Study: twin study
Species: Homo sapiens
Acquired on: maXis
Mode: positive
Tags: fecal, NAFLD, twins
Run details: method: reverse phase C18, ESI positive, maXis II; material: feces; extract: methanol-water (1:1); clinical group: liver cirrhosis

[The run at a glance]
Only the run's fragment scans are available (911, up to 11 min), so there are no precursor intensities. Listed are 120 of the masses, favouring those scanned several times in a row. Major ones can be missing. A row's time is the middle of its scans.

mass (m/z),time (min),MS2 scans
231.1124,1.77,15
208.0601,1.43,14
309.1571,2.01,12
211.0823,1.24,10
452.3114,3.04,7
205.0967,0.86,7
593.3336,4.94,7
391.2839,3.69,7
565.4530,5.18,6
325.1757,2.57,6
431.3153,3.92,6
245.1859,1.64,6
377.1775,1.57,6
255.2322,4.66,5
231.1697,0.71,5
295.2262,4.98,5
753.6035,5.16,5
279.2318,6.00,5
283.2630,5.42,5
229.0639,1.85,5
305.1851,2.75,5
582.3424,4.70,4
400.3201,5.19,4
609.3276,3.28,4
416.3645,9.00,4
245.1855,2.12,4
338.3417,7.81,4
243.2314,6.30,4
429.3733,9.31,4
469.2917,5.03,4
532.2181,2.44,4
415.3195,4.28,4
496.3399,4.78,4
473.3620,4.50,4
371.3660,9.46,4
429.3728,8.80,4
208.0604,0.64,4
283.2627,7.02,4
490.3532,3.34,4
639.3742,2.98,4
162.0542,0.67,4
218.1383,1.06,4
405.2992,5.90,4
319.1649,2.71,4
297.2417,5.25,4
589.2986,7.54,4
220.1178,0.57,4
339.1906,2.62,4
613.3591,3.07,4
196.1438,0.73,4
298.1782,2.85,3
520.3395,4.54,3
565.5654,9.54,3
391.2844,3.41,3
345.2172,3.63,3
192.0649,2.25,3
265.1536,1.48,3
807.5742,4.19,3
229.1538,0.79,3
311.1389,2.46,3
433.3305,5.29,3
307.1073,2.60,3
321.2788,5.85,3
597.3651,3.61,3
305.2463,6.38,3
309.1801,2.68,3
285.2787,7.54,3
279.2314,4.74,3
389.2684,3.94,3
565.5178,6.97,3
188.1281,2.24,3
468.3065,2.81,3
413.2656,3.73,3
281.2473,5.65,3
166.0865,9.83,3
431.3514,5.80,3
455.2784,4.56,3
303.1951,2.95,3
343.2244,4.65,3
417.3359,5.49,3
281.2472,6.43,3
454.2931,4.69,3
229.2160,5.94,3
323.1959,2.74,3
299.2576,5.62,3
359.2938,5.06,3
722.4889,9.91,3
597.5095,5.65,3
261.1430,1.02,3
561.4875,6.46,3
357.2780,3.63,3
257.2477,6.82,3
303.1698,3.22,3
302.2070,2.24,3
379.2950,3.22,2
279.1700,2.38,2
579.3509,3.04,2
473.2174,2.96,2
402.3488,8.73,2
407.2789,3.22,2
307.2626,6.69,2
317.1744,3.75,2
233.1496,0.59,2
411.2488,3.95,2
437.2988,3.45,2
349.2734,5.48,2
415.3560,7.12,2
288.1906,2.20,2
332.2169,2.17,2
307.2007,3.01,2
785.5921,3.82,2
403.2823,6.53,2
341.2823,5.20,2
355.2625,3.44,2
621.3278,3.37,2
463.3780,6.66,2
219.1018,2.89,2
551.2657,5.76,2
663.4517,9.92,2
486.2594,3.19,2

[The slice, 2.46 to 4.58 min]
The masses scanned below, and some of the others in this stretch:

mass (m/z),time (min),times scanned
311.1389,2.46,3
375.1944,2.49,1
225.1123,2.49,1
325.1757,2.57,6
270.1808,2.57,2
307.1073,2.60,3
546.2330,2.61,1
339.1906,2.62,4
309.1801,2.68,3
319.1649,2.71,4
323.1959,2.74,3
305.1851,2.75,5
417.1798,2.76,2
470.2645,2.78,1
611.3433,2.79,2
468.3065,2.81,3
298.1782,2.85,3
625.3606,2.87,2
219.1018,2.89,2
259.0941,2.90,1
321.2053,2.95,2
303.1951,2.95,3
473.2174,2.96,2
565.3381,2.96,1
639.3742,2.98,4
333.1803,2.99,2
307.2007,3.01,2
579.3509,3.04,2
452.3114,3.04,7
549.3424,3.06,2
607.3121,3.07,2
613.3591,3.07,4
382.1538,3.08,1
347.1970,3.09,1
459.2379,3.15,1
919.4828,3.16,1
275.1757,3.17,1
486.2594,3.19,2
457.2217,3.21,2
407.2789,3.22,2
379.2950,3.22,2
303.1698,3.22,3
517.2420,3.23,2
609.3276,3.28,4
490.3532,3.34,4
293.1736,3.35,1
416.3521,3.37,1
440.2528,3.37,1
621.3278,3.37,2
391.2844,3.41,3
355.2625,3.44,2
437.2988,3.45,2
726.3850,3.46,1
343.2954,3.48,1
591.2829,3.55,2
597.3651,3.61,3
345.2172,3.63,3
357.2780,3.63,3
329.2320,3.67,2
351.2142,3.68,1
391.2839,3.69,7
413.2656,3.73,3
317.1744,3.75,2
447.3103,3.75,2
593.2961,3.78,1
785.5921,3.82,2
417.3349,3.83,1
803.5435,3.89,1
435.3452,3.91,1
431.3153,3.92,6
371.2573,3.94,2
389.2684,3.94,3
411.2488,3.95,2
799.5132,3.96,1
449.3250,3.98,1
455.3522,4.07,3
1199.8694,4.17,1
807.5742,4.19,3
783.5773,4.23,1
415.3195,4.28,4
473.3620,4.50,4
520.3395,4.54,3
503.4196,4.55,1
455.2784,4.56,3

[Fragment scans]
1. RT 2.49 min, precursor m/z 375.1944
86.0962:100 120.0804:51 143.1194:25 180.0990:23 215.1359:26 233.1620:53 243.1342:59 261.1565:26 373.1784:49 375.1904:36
Low-mass fragments fit 120.0804 C8H10N+, 86.0962 C5H12N+. Possible markers: 120.0804 (phenylalanine immonium), 86.0962 (leucine or isoleucine immonium).

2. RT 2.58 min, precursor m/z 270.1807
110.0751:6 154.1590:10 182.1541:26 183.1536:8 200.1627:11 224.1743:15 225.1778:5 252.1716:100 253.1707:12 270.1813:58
Losses from the precursor: CH2O2 to 224.1743. Low-mass fragments fit 154.1590 C10H20N+.

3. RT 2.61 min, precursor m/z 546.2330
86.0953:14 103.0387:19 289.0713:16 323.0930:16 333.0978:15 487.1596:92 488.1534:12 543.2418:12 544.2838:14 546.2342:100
Losses from the precursor: C3H9N to 487.1596. Low-mass fragments fit 103.0387 C4H7O3+, 86.0953 C5H12N+.

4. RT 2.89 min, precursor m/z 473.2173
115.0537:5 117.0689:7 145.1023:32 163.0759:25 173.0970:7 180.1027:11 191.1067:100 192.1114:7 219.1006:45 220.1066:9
Low-mass fragments fit 117.0689 C9H9+, 115.0537 C9H7+.

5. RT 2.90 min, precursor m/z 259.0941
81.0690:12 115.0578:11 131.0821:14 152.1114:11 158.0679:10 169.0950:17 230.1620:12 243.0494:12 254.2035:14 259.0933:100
Best ion formula, uncertain: C13H16NaO4+. Another ion of the same compound would help confirm this.

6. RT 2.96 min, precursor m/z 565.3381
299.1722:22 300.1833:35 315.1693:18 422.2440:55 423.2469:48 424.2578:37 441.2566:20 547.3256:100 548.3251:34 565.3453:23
Losses from the precursor: H2O to 547.3256.

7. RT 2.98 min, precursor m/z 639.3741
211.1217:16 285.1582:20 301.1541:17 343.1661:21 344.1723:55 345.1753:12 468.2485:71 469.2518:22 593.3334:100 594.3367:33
Likely formula C35H50N4O7 ([M+H]+, ion C35H51N4O7+). Confidence 0.90. Class: Tetrapyrroles and derivatives.
Peak assignments:
- m/z 211.1217 C14H15N2+
- m/z 285.1582 C17H21N2O2+
- m/z 301.1541 C17H21N2O3+
- m/z 344.1723 C19H24N2O4+•
- m/z 593.3334 C33H45N4O6+

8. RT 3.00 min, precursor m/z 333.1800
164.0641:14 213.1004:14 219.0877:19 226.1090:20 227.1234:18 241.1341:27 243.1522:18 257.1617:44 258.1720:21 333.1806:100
Best ion formula, uncertain: C18H25N2O4+. A better scan would help confirm this.

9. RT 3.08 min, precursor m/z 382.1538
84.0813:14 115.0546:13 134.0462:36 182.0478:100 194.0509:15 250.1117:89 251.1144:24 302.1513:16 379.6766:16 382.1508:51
Likely formula C16H23N5O4S ([M+H]+, ion C16H24N5O4S+). Confidence 0.74. Class: Purine nucleosides.
Peak assignments:
- m/z 84.0813 C5H10N+
- m/z 115.0546 C9H7+
- m/z 134.0462 C5H4N5+
- m/z 250.1117 C11H16N5S+
- m/z 382.1508 C16H24N5O4S+ (precursor)
Chance of each structure for C16H23N5O4S [M+H]+:
- CSc1nc(NCC=C(C)C)c2ncn(C3OC(CO)C(O)C3O)c2n1 (0.43)
- C=C(C)CCNc1nc(SC)nc2c1ncn2C1OC(CO)C(O)C1O (0.06)
- CSc1nc(NC=CC(C)C)c2ncn(C3OC(CO)C(O)C3O)c2n1 (0.04)
- something else (0.47)

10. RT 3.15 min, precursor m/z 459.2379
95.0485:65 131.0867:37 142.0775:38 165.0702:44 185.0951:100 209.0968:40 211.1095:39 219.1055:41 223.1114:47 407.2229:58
Best ion formula, uncertain: C26H35O7+. A better scan would help confirm this.

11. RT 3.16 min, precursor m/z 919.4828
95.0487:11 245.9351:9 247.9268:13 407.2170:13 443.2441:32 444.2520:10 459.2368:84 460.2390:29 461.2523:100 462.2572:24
Low-mass fragments fit 95.0487 C6H7O+.

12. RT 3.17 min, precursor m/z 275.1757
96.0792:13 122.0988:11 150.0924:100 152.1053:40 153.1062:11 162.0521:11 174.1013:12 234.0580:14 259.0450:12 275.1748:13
Not annotated.

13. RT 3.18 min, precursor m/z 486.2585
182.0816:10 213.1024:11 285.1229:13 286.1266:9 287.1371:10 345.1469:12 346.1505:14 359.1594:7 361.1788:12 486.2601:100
Unassigned.

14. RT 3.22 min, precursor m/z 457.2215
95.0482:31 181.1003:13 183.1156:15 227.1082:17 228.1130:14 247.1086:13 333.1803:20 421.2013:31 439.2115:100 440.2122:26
Likely formula C26H32O7 ([M+H]+, ion C26H33O7+).

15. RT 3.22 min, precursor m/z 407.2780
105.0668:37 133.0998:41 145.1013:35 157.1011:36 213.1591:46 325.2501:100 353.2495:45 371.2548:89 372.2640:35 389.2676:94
Composition C24H39O5+; not identified further. Confidence 1.00. Class: Steroids and steroid derivatives.
Peak assignments:
- m/z 133.0998 C10H13+
- m/z 145.1013 C11H13+
- m/z 157.1011 C12H13+
- m/z 325.2501 C23H33O+
- m/z 371.2548 C24H35O3+
- m/z 372.2640 C24H36O3+•
- m/z 389.2676 C24H37O4+
Chance of each structure for C24H38O5 [M+H]+:
- 3-alpha-7-beta-12-keto, CC(CCC(=O)O)C1CCC2C3C(O)CC4CC(O)CCC4(C)C3CC(=O)C12C (0.10)
- 3alpha,12beta-Dihydroxy-11-oxo-5beta-cholan-24-oic Acid, CC(CCC(=O)O)C1CCC2C3CCC4CC(O)CCC4(C)C3C(=O)C(O)C12C (0.04)
- 3alpha,9alpha-Dihydroxy-11-oxo-5beta-cholan-24-oic Acid, CC(CCC(=O)O)C1CCC2C3CCC4CC(O)CCC4(C)C3(O)C(=O)CC12C (0.03)
- something else (0.83)

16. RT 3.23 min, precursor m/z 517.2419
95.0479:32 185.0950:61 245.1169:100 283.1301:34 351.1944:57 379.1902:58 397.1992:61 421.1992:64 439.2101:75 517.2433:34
Likely formula C28H36O9 ([M+H]+, ion C28H37O9+). Confidence 0.95.
Peak assignments:
- m/z 95.0479 C6H7O+
- m/z 185.0950 C13H13O+
- m/z 245.1169 C15H17O3+
- m/z 351.1944 C23H27O3+
- m/z 379.1902 C24H27O4+
- m/z 397.1992 C24H29O5+
- m/z 421.1992 C26H29O5+
- m/z 439.2101 C26H31O6+
- m/z 517.2433 C28H37O9+ (precursor)

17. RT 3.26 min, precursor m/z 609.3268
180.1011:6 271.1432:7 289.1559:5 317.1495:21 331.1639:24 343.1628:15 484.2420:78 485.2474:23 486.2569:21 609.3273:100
Likely formula C33H44N4O7 ([M+H]+, ion C33H45N4O7+). Confidence 0.94. Class: Tetrapyrroles and derivatives.
Peak assignments:
- m/z 180.1011 C10H14NO2+
- m/z 271.1432 C16H19N2O2+
- m/z 317.1495 C17H21N2O4+
- m/z 331.1639 C18H23N2O4+
- m/z 343.1628 C19H23N2O4+
- m/z 484.2420 C26H34N3O6+
- m/z 486.2569 C26H36N3O6+
- m/z 609.3273 C33H45N4O7+ (precursor)

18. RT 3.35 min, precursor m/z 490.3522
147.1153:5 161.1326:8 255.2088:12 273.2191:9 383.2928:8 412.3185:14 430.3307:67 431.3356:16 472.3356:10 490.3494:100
Likely formula C29H47NO5 ([M+H]+, ion C29H48NO5+). Confidence 0.91. Class: Steroids and steroid derivatives.
Peak assignments:
- m/z 147.1153 C11H15+
- m/z 161.1326 C12H17+
- m/z 255.2088 C19H27+
- m/z 273.2191 C19H29O+
- m/z 383.2928 C26H39O2+
- m/z 412.3185 C27H42NO2+
- m/z 430.3307 C27H44NO3+
- m/z 490.3494 C29H48NO5+ (precursor)
Chance of each structure for C29H47NO5 [M+H]+:
- CC(=O)OC1CC(CO)CNC12OC1CC3C4CCC5CC(O)CCC5(C)C4CCC3(C)C1C2C (in silico) (0.15)
- CC(=O)OC1CCC2(C)C(CCC3C2CCC2(C)C3CC3OC4(NCC(CO)CC4O)C(C)C32)C1 (in silico) (0.03)
- something else (0.82)

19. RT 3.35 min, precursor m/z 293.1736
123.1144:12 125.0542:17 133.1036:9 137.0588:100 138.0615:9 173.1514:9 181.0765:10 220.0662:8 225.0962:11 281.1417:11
Composition C17H25O4+; not identified further. Confidence 0.97.
Peak assignments:
- m/z 137.0588 C8H9O2+
Chance of each structure for C17H24O4 [M+H]+:
- Gingerdione, CCCCCC(=O)CC(=O)CCc1ccc(O)c(OC)c1 (0.25)
- Cc1cc(O)cc2c1OC(C)(CCC=C(CO)CO)CC2 (0.04)
- something else (0.71)

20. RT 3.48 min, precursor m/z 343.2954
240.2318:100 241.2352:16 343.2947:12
Composition C19H39N2O3+; not identified further. Confidence 1.00. Class: Carboxylic acids and derivatives.
Peak assignments:
- m/z 240.2318 C15H30NO+
- m/z 343.2947 C19H39N2O3+ (precursor)

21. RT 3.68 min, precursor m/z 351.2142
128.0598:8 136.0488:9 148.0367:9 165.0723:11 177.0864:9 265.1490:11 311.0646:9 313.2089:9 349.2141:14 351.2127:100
Best ion formula, uncertain: C18H32NaO5+. Another ion of the same compound would help confirm this.

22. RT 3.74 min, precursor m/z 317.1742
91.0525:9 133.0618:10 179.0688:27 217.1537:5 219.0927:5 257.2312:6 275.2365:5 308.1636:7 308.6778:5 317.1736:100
Best ion formula, uncertain: C19H25O4+.

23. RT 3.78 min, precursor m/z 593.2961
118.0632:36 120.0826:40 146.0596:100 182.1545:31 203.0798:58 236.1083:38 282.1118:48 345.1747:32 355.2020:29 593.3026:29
No annotation.

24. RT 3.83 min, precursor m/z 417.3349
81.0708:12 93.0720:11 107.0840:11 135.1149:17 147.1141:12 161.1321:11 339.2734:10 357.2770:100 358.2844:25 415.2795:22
Composition C27H45O3+; not identified further. Confidence 0.99. Class: Steroids and steroid derivatives.
Peak assignments:
- m/z 107.0840 C8H11+
- m/z 161.1321 C12H17+
- m/z 357.2770 C24H37O2+
- m/z 358.2844 C24H38O2+•
Chance of each structure:
- epoxy-7alpha-hydroxycholesterol, CC(CCC1OC1(C)C)C1CCC2C3C(O)C=C4CC(O)CCC4(C)C3CCC12C as [M+H]+ (0.21)
- Calcitriol, C=C1C(=CC=C2CCCC3(C)C2CCC3C(C)CCCC(C)(C)O)CC(O)CC1O as [M+H]+ (0.16)
- Secalciferol, C=C1CCC(O)CC1=CC=C1CCCC2(C)C1CCC2C(C)CCC(O)C(C)(C)O as [M+H]+ (0.08)
- 3beta,7beta-Dihydroxy-5beta-cholestan-26-oic acid, CC(CCCC(C)C1CCC2C3C(O)CC4CC(O)CCC4(C)C3CCC12C)C(=O)O as [M+H-H2O]+ (0.06)
- Tacalcitol, C=C1C(=CC=C2CCCC3(C)C2CCC3C(C)CCC(O)C(C)C)CC(O)CC1O as [M+H]+ (0.05)
- something else (0.44)

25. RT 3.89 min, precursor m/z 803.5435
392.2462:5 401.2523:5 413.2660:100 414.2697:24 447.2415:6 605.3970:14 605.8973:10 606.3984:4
Composition C48H76NaO8+; not identified further. Confidence 1.00. Class: Steroids and steroid derivatives.
Peak assignments:
- m/z 401.2523 C21H37O7+
- m/z 605.3970 C33H58NaO8+

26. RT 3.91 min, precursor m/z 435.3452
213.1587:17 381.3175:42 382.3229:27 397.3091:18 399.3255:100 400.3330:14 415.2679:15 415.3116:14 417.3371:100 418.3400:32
Composition C27H47O4+; not identified further.

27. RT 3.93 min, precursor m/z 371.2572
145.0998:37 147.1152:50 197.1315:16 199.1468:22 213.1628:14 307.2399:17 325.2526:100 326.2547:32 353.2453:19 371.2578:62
Composition C24H35O3+; not identified further. Confidence 1.00. Class: Steroids and steroid derivatives.
Peak assignments:
- m/z 145.0998 C11H13+
- m/z 147.1152 C11H15+
- m/z 197.1315 C15H17+
- m/z 199.1468 C15H19+
- m/z 213.1628 C16H21+
- m/z 307.2399 C23H31+
- m/z 325.2526 C23H33O+
- m/z 353.2453 C24H33O2+
- m/z 371.2578 C24H35O3+ (precursor)
Chance of each structure for C24H34O3 [M+H]+:
- CC(CCC(=O)O)C1CCC2C3C=CC4C=CCCC4(C)C3CC(=O)C12C (in silico) (0.10)
- 3-Oxo-5beta-chola-8(14),11-dien-24-oic Acid, CC(CCC(=O)O)C1CCC2=C3CCC4CC(=O)CCC4(C)C3C=CC21C (0.04)
- something else (0.86)

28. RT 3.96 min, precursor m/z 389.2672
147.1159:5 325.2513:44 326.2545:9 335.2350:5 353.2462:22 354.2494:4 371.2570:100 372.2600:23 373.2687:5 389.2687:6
Composition C24H37O4+; not identified further. Confidence 1.00. Class: Steroids and steroid derivatives.
Peak assignments:
- m/z 147.1159 C11H15+
- m/z 325.2513 C23H33O+
- m/z 335.2350 C24H31O+
- m/z 353.2462 C24H33O2+
- m/z 371.2570 C24H35O3+
- m/z 389.2687 C24H37O4+ (precursor)

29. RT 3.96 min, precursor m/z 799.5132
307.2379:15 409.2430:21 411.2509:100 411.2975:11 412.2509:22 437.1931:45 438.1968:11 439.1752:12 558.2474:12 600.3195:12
Best ion formula, uncertain: C48H72NaO8+. A better scan would help confirm this. Confidence 0.76.
Peak assignments:
- m/z 411.2509 C26H35O4+
- m/z 439.1752 C25H27O7+

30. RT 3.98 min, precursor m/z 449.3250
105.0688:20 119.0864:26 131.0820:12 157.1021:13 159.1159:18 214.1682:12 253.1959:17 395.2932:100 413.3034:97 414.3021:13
Composition C27H45O5+; not identified further. Confidence 0.97.
Peak assignments:
- m/z 105.0688 C8H9+
- m/z 159.1159 C12H15+
- m/z 395.2932 C27H39O2+
- m/z 413.3034 C27H41O3+
Chance of each structure for C27H44O5 [M+H]+:
- 2-Deoxyecdysone, CC(C(O)CCC(C)(C)O)C1CCC2(O)C3=CC(=O)C4CC(O)CCC4(C)C3CCC12C (0.14)
- CC(C)CC1(O)CC(C)C2C1C(=O)C1C3C(O)C(O)C4CC(O)CCC4(C)C3CCC12C (0.11)
- 22-Deoxyecdysone, CC(CCCC(C)(C)O)C1CCC2(O)C3=CC(=O)C4CC(O)C(O)CC4(C)C3CCC12C (0.08)
- 25-deoxyecdysone, CC(C)CCC(O)C(C)C1CCC2(O)C3=CC(=O)C4CC(O)C(O)CC4(C)C3CCC12C (0.06)
- something else (0.61)

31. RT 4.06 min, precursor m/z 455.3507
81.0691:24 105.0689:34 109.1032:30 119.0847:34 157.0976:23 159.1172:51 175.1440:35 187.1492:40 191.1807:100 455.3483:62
Composition C30H47O3+; not identified further.

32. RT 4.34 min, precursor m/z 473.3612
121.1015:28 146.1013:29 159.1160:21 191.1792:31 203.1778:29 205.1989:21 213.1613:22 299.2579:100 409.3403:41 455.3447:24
Composition C30H49O4+; not identified further. Much of the strong signal is not assigned to this ion.

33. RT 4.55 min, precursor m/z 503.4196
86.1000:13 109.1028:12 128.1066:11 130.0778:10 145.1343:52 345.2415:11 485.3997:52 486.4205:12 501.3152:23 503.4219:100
Low-mass fragments fit 128.1066 C7H14NO+.

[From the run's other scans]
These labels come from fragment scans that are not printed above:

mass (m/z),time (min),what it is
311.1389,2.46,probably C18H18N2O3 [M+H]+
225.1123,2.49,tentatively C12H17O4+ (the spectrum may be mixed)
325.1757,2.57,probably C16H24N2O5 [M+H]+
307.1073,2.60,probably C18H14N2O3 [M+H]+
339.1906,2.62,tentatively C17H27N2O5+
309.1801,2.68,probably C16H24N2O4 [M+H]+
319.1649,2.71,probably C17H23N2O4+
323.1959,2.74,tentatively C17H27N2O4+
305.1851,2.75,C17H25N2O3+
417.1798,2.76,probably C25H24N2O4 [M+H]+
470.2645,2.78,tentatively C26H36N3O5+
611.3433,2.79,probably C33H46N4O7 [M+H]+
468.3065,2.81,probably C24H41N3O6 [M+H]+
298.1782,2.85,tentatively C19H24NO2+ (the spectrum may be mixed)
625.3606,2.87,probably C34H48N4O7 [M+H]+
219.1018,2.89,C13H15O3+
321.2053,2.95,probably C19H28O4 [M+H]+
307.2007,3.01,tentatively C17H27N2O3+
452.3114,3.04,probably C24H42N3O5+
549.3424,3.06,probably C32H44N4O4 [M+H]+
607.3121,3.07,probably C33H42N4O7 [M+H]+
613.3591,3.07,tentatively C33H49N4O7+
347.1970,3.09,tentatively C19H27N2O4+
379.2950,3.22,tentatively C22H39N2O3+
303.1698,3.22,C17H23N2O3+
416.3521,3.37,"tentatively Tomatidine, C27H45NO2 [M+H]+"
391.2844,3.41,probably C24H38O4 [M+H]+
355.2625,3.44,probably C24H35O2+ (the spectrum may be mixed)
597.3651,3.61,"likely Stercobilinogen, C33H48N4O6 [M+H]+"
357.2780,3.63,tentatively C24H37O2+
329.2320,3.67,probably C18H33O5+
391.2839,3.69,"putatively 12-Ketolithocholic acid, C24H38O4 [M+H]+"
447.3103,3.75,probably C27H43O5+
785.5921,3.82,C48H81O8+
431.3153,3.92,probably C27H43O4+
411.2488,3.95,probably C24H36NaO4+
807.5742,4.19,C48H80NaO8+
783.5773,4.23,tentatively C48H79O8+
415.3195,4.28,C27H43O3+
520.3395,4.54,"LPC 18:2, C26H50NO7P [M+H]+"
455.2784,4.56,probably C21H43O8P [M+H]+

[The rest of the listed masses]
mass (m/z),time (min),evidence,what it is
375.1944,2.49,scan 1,unknown
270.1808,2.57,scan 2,unknown
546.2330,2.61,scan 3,unknown
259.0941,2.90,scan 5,tentatively C13H16NaO4+
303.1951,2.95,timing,probably [M+H-H2O]+ of the molecule that gives 321.2053 (C19H28O4)
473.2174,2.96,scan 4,unknown
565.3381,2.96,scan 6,unknown
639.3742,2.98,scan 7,probably C35H50N4O7 [M+H]+
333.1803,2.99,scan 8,tentatively C18H25N2O4+
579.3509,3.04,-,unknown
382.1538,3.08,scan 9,probably C16H23N5O4S [M+H]+
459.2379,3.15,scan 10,tentatively C26H35O7+
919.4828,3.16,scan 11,unknown
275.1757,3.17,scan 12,unknown
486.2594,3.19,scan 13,unknown
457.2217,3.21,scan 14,probably C26H32O7 [M+H]+
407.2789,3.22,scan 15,C24H39O5+
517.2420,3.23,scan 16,probably C28H36O9 [M+H]+
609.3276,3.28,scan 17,probably C33H44N4O7 [M+H]+
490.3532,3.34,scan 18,probably C29H47NO5 [M+H]+
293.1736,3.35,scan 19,C17H25O4+
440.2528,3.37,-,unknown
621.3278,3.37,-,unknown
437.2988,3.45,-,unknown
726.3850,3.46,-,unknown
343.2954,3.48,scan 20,C19H39N2O3+
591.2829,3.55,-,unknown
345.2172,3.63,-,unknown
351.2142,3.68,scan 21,tentatively C18H32NaO5+
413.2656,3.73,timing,probably [M+Na]+ of the molecule that gives 391.2839 (putatively 12-Ketolithocholic acid)
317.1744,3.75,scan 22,tentatively C19H25O4+
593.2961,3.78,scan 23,unknown
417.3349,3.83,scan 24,C27H45O3+
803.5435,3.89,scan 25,C48H76NaO8+
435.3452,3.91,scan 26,probably C27H47O4+
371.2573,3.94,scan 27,C24H35O3+
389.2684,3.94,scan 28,C24H37O4+
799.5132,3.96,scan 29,tentatively C48H72NaO8+
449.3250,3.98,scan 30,C27H45O5+
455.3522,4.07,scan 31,probably C30H47O3+
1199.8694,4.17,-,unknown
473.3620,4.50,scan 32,probably C30H49O4+ (the spectrum may be mixed)
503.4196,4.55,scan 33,unknown

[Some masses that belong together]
- At 2.95 min, 2 masses probably come from one molecule, C19H28O4: 321.2053 [M+H]+ and 303.1951 [M+H-H2O]+.
- At 3.69 min, 2 masses probably come from one molecule, putatively 12-Ketolithocholic acid (C24H38O4): 391.2839 [M+H]+ and 413.2656 [M+Na]+.